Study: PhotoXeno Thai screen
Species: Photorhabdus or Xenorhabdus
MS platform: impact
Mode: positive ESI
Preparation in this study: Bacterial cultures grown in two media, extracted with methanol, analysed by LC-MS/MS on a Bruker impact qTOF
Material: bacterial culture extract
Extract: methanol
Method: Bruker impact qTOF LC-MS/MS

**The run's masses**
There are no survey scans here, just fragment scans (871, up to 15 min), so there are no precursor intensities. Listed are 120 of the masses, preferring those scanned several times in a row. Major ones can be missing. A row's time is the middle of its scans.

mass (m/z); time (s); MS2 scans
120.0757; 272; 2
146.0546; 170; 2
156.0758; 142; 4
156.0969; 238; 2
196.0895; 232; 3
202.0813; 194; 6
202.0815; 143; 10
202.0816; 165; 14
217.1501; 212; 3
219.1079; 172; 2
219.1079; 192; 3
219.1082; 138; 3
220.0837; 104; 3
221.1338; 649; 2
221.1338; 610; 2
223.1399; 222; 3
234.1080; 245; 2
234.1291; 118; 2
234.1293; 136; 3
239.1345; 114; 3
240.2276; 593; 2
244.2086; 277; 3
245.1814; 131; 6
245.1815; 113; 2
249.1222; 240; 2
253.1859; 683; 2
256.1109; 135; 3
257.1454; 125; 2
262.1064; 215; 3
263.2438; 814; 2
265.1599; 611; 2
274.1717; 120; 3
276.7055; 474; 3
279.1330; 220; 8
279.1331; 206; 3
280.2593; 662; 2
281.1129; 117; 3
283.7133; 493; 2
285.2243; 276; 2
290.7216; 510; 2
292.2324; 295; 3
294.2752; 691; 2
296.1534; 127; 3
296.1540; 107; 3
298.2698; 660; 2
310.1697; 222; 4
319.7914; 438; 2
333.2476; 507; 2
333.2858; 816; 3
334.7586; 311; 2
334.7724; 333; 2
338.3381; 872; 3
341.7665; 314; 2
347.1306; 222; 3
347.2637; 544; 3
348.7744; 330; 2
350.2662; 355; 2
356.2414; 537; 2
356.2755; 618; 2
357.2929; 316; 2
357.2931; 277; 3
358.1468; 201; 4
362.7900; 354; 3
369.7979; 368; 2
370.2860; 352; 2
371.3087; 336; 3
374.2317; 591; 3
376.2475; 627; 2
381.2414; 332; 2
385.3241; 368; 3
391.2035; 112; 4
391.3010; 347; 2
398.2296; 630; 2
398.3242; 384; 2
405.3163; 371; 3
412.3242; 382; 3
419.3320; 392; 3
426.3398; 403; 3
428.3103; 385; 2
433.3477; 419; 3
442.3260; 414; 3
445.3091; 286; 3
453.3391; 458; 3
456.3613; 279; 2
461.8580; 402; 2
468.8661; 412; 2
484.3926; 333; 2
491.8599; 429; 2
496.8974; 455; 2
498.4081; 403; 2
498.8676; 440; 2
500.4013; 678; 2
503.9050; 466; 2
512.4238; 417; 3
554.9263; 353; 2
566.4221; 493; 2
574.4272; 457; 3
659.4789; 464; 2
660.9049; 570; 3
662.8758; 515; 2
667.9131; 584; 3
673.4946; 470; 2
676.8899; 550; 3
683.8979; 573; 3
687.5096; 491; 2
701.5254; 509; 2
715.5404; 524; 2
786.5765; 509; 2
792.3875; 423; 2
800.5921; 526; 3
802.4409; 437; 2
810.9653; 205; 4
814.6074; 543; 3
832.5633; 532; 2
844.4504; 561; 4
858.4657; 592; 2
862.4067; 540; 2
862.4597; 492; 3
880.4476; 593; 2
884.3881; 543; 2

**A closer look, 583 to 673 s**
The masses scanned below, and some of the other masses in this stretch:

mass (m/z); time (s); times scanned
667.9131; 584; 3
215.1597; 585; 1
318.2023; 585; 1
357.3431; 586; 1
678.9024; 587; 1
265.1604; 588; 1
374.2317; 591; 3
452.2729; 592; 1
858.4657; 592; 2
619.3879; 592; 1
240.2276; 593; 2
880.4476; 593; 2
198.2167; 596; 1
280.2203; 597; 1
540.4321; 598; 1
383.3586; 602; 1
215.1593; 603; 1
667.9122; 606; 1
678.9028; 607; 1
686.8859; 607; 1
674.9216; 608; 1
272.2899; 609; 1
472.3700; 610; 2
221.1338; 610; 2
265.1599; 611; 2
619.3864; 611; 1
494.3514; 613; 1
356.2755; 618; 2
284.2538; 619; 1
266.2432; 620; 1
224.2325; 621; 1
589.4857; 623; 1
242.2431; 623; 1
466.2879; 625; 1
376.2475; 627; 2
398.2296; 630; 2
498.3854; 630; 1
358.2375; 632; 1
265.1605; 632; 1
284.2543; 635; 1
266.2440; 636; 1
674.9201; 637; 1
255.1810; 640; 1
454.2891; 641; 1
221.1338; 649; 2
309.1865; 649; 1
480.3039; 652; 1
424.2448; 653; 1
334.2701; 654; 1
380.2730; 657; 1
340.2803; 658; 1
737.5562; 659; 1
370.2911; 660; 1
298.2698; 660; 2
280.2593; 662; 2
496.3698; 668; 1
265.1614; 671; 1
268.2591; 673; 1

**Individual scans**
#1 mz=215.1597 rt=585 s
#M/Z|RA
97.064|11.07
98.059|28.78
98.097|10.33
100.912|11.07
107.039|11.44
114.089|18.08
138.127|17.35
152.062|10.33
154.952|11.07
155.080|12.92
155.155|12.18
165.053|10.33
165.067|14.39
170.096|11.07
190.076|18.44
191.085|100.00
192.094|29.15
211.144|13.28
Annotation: Fragments with one fitting formula: 155.155 C9H19N2+, 98.097 C6H12N+.

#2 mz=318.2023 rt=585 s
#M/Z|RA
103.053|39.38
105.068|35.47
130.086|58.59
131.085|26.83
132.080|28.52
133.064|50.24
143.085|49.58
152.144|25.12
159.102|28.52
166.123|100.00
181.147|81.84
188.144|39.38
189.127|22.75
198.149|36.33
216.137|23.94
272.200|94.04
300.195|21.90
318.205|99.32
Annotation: Best ion formula, uncertain: C19H28NO3+. (p = 0.83).
Annotated peaks: m/z 318.205 C19H28NO3+ (precursor) | m/z 300.195 C19H26NO2+ (H2O lost) | m/z 272.200 C18H26NO+ (CH2O2 lost) | m/z 216.137 C14H18NO+ | m/z 198.149 C11H20NO2+ | m/z 189.127 C13H17O+ | m/z 188.144 C13H18N+ | m/z 166.123 C10H16NO+ | m/z 159.102 C8H15O3+ | m/z 152.144 C10H18N+ | m/z 143.085 C11H11+ | m/z 133.064 C9H9O+ | m/z 132.080 C9H10N+ | m/z 131.085 C10H11+ | m/z 130.086 C6H12NO2+ | m/z 105.068 C8H9+ | m/z 103.053 C8H7+

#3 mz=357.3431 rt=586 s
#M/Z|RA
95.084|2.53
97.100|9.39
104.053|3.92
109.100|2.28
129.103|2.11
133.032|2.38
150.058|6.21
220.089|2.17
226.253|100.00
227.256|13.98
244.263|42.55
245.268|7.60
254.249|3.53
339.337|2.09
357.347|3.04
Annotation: Best ion formula, uncertain: C21H45N2O2+. (p = 0.50).
Annotated peaks: m/z 357.347 C21H45N2O2+ (precursor) | m/z 244.263 C15H34NO+ | m/z 226.253 C15H32N+ | m/z 97.100 C7H13+

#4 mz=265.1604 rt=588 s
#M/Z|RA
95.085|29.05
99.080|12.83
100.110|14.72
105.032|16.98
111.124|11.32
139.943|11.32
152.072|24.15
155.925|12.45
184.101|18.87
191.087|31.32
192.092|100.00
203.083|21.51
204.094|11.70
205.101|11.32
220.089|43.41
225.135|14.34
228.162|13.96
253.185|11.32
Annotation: Fragments with one fitting formula: 100.110 C6H14N+.

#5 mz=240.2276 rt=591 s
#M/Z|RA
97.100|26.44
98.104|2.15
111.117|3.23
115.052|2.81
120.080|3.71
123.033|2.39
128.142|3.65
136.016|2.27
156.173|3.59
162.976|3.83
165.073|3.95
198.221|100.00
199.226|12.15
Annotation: Ion C15H30NO+, likely [M+H]+ of C15H29NO; structure open. (p = 0.71).
Annotated peaks: m/z 198.221 C13H28N+ (C2H2O lost) | m/z 97.100 C7H13+

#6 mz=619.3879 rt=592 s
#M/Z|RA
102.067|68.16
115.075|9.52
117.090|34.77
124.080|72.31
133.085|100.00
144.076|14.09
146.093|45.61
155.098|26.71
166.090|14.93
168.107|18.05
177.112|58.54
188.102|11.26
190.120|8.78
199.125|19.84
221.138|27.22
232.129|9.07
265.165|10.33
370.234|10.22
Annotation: Best ion formula, uncertain: C28H59O14+. (p = 0.56).
Annotated peaks: m/z 265.165 C12H25O6+ | m/z 221.138 C10H21O5+ | m/z 177.112 C8H17O4+ | m/z 133.085 C6H13O3+ | m/z 117.090 C6H13O2+ | m/z 115.075 C6H11O2+

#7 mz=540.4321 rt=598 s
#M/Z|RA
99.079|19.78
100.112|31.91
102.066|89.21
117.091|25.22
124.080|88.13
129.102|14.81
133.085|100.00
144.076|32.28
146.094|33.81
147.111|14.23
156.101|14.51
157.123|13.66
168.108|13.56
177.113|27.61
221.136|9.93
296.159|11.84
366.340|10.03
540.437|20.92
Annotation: Best ion formula, uncertain: C30H58N3O5+. This scan alone may not settle the call. (p = 0.72).
Annotated peaks: m/z 540.437 C30H58N3O5+ (precursor) | m/z 157.123 C9H17O2+ | m/z 156.101 C8H14NO2+ | m/z 147.111 C6H15N2O2+ | m/z 146.094 C10H12N+ | m/z 144.076 C5H10N3O2+ | m/z 129.102 C6H13N2O+ | m/z 117.091 C6H13O2+ | m/z 102.066 C3H8N3O+ | m/z 100.112 C6H14N+ | m/z 99.079 C6H11O+

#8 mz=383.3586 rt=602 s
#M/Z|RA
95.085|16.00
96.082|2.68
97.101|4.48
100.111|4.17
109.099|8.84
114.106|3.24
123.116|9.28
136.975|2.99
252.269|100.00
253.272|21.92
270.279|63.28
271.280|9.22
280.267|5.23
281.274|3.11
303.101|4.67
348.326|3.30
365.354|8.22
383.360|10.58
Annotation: Ranked ion formulas (unconfirmed): C23H47N2O2+ 0.35.

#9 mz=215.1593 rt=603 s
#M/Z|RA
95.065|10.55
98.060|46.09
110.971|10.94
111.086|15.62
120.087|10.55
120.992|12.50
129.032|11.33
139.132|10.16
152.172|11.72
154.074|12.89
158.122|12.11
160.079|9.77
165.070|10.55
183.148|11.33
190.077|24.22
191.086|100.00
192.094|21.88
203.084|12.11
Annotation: No annotation.

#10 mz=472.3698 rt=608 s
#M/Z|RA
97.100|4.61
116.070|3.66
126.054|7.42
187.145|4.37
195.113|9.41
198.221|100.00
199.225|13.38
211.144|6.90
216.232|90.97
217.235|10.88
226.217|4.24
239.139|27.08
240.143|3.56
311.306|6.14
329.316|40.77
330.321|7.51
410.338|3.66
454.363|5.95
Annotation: Ranked ion formulas (unconfirmed): C25H50N3O5+ 0.51. If right, neutral C25H49N3O5, [M+H]+. Under C25H50N3O5+: peaks explained: 454.363 C25H48N3O4+, 311.306 C19H39N2O+, 226.217 C14H28NO+, 216.232 C13H30NO+, 211.144 C11H19N2O2+, 198.221 C13H28N+, 195.113 C10H15N2O2+, 187.145 C14H19+, 126.054 C6H8NO2+, 97.100 C7H13+.

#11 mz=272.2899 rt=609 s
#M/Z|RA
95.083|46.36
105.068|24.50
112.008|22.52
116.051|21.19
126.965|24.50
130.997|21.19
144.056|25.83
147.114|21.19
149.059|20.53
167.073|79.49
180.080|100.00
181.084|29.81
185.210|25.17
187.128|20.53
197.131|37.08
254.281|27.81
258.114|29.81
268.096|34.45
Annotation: Losses from the precursor: H2O to 254.281.

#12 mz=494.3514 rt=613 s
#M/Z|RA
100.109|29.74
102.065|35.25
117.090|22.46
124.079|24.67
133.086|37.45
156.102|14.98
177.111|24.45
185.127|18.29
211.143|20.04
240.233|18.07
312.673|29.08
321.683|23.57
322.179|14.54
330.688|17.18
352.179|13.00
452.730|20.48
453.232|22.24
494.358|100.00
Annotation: Unknown.

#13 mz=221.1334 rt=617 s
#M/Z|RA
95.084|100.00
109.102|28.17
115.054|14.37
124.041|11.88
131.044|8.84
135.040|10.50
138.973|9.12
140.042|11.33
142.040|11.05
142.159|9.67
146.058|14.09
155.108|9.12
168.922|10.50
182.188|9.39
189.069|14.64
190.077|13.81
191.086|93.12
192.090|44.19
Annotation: Fragments with one fitting formula: 142.159 C9H20N+.

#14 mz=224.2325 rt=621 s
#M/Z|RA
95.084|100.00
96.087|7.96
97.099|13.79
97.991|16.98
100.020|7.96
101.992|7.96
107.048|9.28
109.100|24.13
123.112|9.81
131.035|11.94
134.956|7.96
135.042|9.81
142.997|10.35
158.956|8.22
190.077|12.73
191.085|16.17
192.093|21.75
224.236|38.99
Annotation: Fragments with one fitting formula: 97.099 C7H13+.

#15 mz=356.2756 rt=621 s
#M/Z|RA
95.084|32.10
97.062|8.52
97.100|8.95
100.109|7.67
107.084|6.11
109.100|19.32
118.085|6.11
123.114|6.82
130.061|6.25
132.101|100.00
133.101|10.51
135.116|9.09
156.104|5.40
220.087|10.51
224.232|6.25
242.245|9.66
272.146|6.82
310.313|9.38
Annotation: Best ion formula, uncertain: C20H38NO4+. (p = 0.84).
Annotated peaks: m/z 242.245 C15H32NO+ | m/z 135.116 C10H15+ | m/z 133.101 C10H13+ | m/z 132.101 C6H14NO2+ | m/z 118.085 C5H12NO2+ | m/z 109.100 C8H13+ | m/z 107.084 C8H11+ | m/z 97.100 C7H13+ | m/z 97.062 C6H9O+ | m/z 95.084 C7H11+

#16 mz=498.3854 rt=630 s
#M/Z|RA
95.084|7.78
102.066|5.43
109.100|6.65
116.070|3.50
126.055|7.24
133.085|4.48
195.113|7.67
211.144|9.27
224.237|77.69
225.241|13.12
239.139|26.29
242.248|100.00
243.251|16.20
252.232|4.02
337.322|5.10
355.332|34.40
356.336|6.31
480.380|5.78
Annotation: Best ion formula, uncertain: C27H52N3O5+. (p = 0.60).
Annotated peaks: m/z 480.380 C27H50N3O4+ (H2O lost) | m/z 337.322 C21H41N2O+ | m/z 252.232 C16H30NO+ | m/z 242.248 C15H32NO+ | m/z 224.237 C15H30N+ | m/z 211.144 C11H19N2O2+ | m/z 195.113 C10H15N2O2+ | m/z 126.055 C6H8NO2+ | m/z 109.100 C8H13+ | m/z 102.066 C3H8N3O+ | m/z 95.084 C7H11+

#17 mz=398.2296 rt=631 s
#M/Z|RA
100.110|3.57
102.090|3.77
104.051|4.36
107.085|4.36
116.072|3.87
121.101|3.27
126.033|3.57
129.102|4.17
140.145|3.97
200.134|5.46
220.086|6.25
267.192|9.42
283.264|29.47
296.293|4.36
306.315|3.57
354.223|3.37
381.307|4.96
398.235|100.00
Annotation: Ion C19H37NNaO4S+, likely [M+Na]+ of C19H37NO4S; structure open. (p = 0.92). Class: Carboxylic acids and derivatives. This scan alone may not settle the call.
Annotated peaks: m/z 398.235 C19H37NNaO4S+ (precursor) | m/z 283.264 C18H35O2+ | m/z 121.101 C9H13+ | m/z 116.072 C5H10NO2+ | m/z 107.085 C8H11+ | m/z 102.090 C5H12NO+ | m/z 100.110 C6H14N+
Candidates for C19H37NO4S [M+Na]+, with the chance of each: 3-hydroxytetradecanoyl methionine, CCCCCCCCCCCC(O)CC(=O)NC(CCSC)C(=O)O (in silico), p=15% | none of these, p=85%

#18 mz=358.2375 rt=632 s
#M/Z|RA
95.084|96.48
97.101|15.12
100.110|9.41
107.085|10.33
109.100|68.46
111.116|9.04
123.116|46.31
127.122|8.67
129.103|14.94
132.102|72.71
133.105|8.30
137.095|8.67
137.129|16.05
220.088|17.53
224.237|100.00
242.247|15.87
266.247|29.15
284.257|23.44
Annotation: Best ion formula, uncertain: C19H36NO3S+. This ion alone may not settle the call. (p = 0.79).
Annotated peaks: m/z 284.257 C17H34NO2+ (C2H2OS lost) | m/z 266.247 C17H32NO+ (C2H4O2S lost) | m/z 242.247 C15H32NO+ | m/z 224.237 C15H30N+ | m/z 137.095 C9H13O+ | m/z 132.102 C6H14NO2+ | m/z 123.116 C9H15+ | m/z 111.116 C8H15+ | m/z 109.100 C8H13+ | m/z 107.085 C8H11+ | m/z 100.110 C6H14N+ | m/z 97.101 C7H13+ | m/z 95.084 C7H11+

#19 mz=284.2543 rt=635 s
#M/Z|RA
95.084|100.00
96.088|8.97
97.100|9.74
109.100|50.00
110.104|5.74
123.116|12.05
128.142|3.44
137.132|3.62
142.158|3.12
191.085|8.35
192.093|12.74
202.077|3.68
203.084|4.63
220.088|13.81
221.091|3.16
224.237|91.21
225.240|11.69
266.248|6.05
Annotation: Ranked ion formulas (unconfirmed): C17H34NO2+ 0.74. If right, neutral C17H33NO2, [M+H]+. Under C17H34NO2+: fragments: 266.248 C17H32NO+, 224.237 C15H30N+, 123.116 C9H15+, 109.100 C8H13+, 97.100 C7H13+, 95.084 C7H11+.

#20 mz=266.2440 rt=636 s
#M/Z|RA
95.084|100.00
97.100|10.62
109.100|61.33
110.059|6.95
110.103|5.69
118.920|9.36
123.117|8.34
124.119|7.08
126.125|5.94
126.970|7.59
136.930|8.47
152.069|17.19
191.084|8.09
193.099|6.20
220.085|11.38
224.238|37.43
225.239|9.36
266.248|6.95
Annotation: Best ion formula, uncertain: C17H32NO+. This scan alone may not settle the call. (p = 0.88).
Annotated peaks: m/z 266.248 C17H32NO+ (precursor) | m/z 224.238 C15H30N+ (C2H2O lost) | m/z 123.117 C9H15+ | m/z 110.059 C6H8NO+ | m/z 109.100 C8H13+ | m/z 97.100 C7H13+ | m/z 95.084 C7H11+

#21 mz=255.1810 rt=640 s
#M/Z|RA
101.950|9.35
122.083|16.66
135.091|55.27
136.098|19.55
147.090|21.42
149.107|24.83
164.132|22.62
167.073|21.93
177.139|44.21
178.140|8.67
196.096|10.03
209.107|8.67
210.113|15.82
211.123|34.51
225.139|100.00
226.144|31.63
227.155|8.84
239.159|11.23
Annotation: Ranked ion formulas (unconfirmed): C17H23N2+ 0.22.

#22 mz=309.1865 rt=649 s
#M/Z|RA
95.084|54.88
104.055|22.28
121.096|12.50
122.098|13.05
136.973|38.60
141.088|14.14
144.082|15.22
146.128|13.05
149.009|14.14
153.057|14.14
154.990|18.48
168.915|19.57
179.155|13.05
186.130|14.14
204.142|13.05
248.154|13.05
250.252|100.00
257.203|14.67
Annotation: Fragments with one fitting formula: 146.128 C6H16N3O+.

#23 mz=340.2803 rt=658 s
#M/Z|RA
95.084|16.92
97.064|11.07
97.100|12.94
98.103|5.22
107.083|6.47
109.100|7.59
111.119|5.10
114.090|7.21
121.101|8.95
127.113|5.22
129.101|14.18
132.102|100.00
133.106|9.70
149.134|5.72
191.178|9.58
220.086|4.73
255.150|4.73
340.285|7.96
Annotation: A weak lead: FA 14:1 amide of leucine, C20H37NO3, [M+H]+. (p = 0.58).
Annotated peaks: m/z 191.178 C14H23+ | m/z 132.102 C6H14NO2+ | m/z 127.113 C8H15O+ | m/z 121.101 C9H13+ | m/z 114.090 C6H12NO+ | m/z 109.100 C8H13+ | m/z 97.100 C7H13+ | m/z 97.064 C6H9O+ | m/z 95.084 C7H11+

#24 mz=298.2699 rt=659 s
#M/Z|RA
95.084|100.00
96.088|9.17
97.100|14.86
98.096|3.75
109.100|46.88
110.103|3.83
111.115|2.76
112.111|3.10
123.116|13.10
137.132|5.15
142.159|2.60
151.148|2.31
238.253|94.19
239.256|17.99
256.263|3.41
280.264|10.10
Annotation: Ion C18H36NO2+, likely [M+H]+ of C18H35NO2; structure open. (p = 0.73).
Annotated peaks: m/z 280.264 C18H34NO+ (H2O lost) | m/z 238.253 C16H32N+ (C2H4O2 lost) | m/z 137.132 C10H17+ | m/z 123.116 C9H15+ | m/z 109.100 C8H13+ | m/z 97.100 C7H13+ | m/z 95.084 C7H11+
Candidates for C18H35NO2 [M+H]+, with the chance of each: CC(=O)NCCCCCCCC=CCCCCCCCO (in silico), p=12% | C=CCCCCCCCCCCCC(O)C(C)NC(C)=O (in silico), p=3% | none of these, p=85%

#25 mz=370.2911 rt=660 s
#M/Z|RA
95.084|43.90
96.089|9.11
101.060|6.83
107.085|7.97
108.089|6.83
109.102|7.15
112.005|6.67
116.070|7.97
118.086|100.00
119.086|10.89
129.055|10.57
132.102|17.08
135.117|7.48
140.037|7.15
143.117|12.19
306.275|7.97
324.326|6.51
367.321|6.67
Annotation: Best ion formula, uncertain: C21H40NO4+. (p = 0.86).
Annotated peaks: m/z 306.275 C20H36NO+ (CH2O2 + H2O lost) | m/z 135.117 C10H15+ | m/z 132.102 C6H14NO2+ | m/z 129.055 C6H9O3+ | m/z 119.086 C9H11+ | m/z 118.086 C5H12NO2+ | m/z 116.070 C5H10NO2+ | m/z 109.102 C8H13+ | m/z 107.085 C8H11+ | m/z 101.060 C5H9O2+ | m/z 95.084 C7H11+

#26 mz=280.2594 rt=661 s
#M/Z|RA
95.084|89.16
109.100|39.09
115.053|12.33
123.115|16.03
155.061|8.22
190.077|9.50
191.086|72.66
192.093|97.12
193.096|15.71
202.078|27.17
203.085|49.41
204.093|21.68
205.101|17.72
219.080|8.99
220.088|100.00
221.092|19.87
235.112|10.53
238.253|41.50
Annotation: Ion formula C18H34NO+; adduct and structure open. This scan alone may not settle the call. Much of the strong signal is not assigned to this ion.

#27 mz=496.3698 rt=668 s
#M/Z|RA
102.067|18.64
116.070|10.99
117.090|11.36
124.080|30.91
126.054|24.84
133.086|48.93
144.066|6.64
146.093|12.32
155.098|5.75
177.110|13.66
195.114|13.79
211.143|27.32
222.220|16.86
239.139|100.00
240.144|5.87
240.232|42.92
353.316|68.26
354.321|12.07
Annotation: [M+H]+ of C27H49N3O5; probably Xefoampeptide B, CCCCCCCC1CC(=O)NC(CC(C)C)C(=O)NC(CC(C)C)C(=O)NC(C(C)C)C(=O)O1 or a near isomer. (p = 0.76). Class: Peptidomimetics. This scan alone may not settle the call.
Annotated peaks: m/z 240.232 C15H30NO+ | m/z 222.220 C15H28N+ | m/z 211.143 C11H19N2O2+ | m/z 144.066 C6H10NO3+ | m/z 126.054 C6H8NO2+ | m/z 117.090 C6H13O2+ | m/z 116.070 C5H10NO2+

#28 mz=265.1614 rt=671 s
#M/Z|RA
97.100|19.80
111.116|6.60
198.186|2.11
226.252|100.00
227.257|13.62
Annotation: Fragments with one fitting formula: 111.116 C8H15+, 97.100 C7H13+.

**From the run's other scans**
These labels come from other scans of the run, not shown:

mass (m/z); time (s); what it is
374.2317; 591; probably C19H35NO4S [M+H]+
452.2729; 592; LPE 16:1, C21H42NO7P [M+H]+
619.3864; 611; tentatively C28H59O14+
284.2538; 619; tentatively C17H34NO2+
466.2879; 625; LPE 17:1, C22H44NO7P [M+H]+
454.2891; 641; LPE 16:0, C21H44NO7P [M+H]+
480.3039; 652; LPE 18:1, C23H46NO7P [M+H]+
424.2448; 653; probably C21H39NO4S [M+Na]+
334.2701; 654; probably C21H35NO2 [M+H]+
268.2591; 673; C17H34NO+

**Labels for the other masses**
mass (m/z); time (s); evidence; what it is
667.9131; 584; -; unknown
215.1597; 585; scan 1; unknown
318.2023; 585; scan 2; tentatively C19H28NO3+
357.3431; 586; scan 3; tentatively C21H45N2O2+
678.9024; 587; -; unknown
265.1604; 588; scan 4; unknown
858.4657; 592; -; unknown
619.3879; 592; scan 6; tentatively C28H59O14+
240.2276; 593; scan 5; probably C15H29NO [M+H]+
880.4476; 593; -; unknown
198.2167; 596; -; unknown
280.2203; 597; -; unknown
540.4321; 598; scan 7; tentatively C30H58N3O5+
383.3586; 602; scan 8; unknown
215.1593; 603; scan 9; unknown
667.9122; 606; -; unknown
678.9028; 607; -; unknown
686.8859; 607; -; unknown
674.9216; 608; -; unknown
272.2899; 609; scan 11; unknown
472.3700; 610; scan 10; unknown
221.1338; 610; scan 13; unknown
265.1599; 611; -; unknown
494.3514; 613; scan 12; unknown
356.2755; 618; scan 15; tentatively C20H38NO4+
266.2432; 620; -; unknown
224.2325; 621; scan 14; unknown
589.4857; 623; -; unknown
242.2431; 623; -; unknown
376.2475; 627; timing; probably [M+H]+ of the molecule that gives 398.2296 (C19H37NO4S)
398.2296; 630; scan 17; probably C19H37NO4S [M+Na]+
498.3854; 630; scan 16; tentatively C27H52N3O5+
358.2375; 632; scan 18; tentatively C19H36NO3S+
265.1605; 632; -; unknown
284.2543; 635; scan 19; unknown
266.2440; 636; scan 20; tentatively C17H32NO+
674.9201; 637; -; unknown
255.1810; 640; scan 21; unknown
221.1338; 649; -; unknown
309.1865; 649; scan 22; unknown
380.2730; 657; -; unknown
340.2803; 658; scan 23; tentatively FA 14:1 amide of leucine, C20H37NO3 [M+H]+
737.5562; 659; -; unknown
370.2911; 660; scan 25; tentatively C21H40NO4+
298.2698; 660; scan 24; probably C18H35NO2 [M+H]+
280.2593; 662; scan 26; probably C18H34NO+ (the spectrum may be mixed)
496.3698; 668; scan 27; likely Xefoampeptide B or an isomer, C27H49N3O5 [M+H]+
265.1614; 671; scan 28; unknown

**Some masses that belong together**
- At 630 s, 2 masses probably come from one molecule, C19H37NO4S: 398.2296 [M+Na]+ and 376.2475 [M+H]+.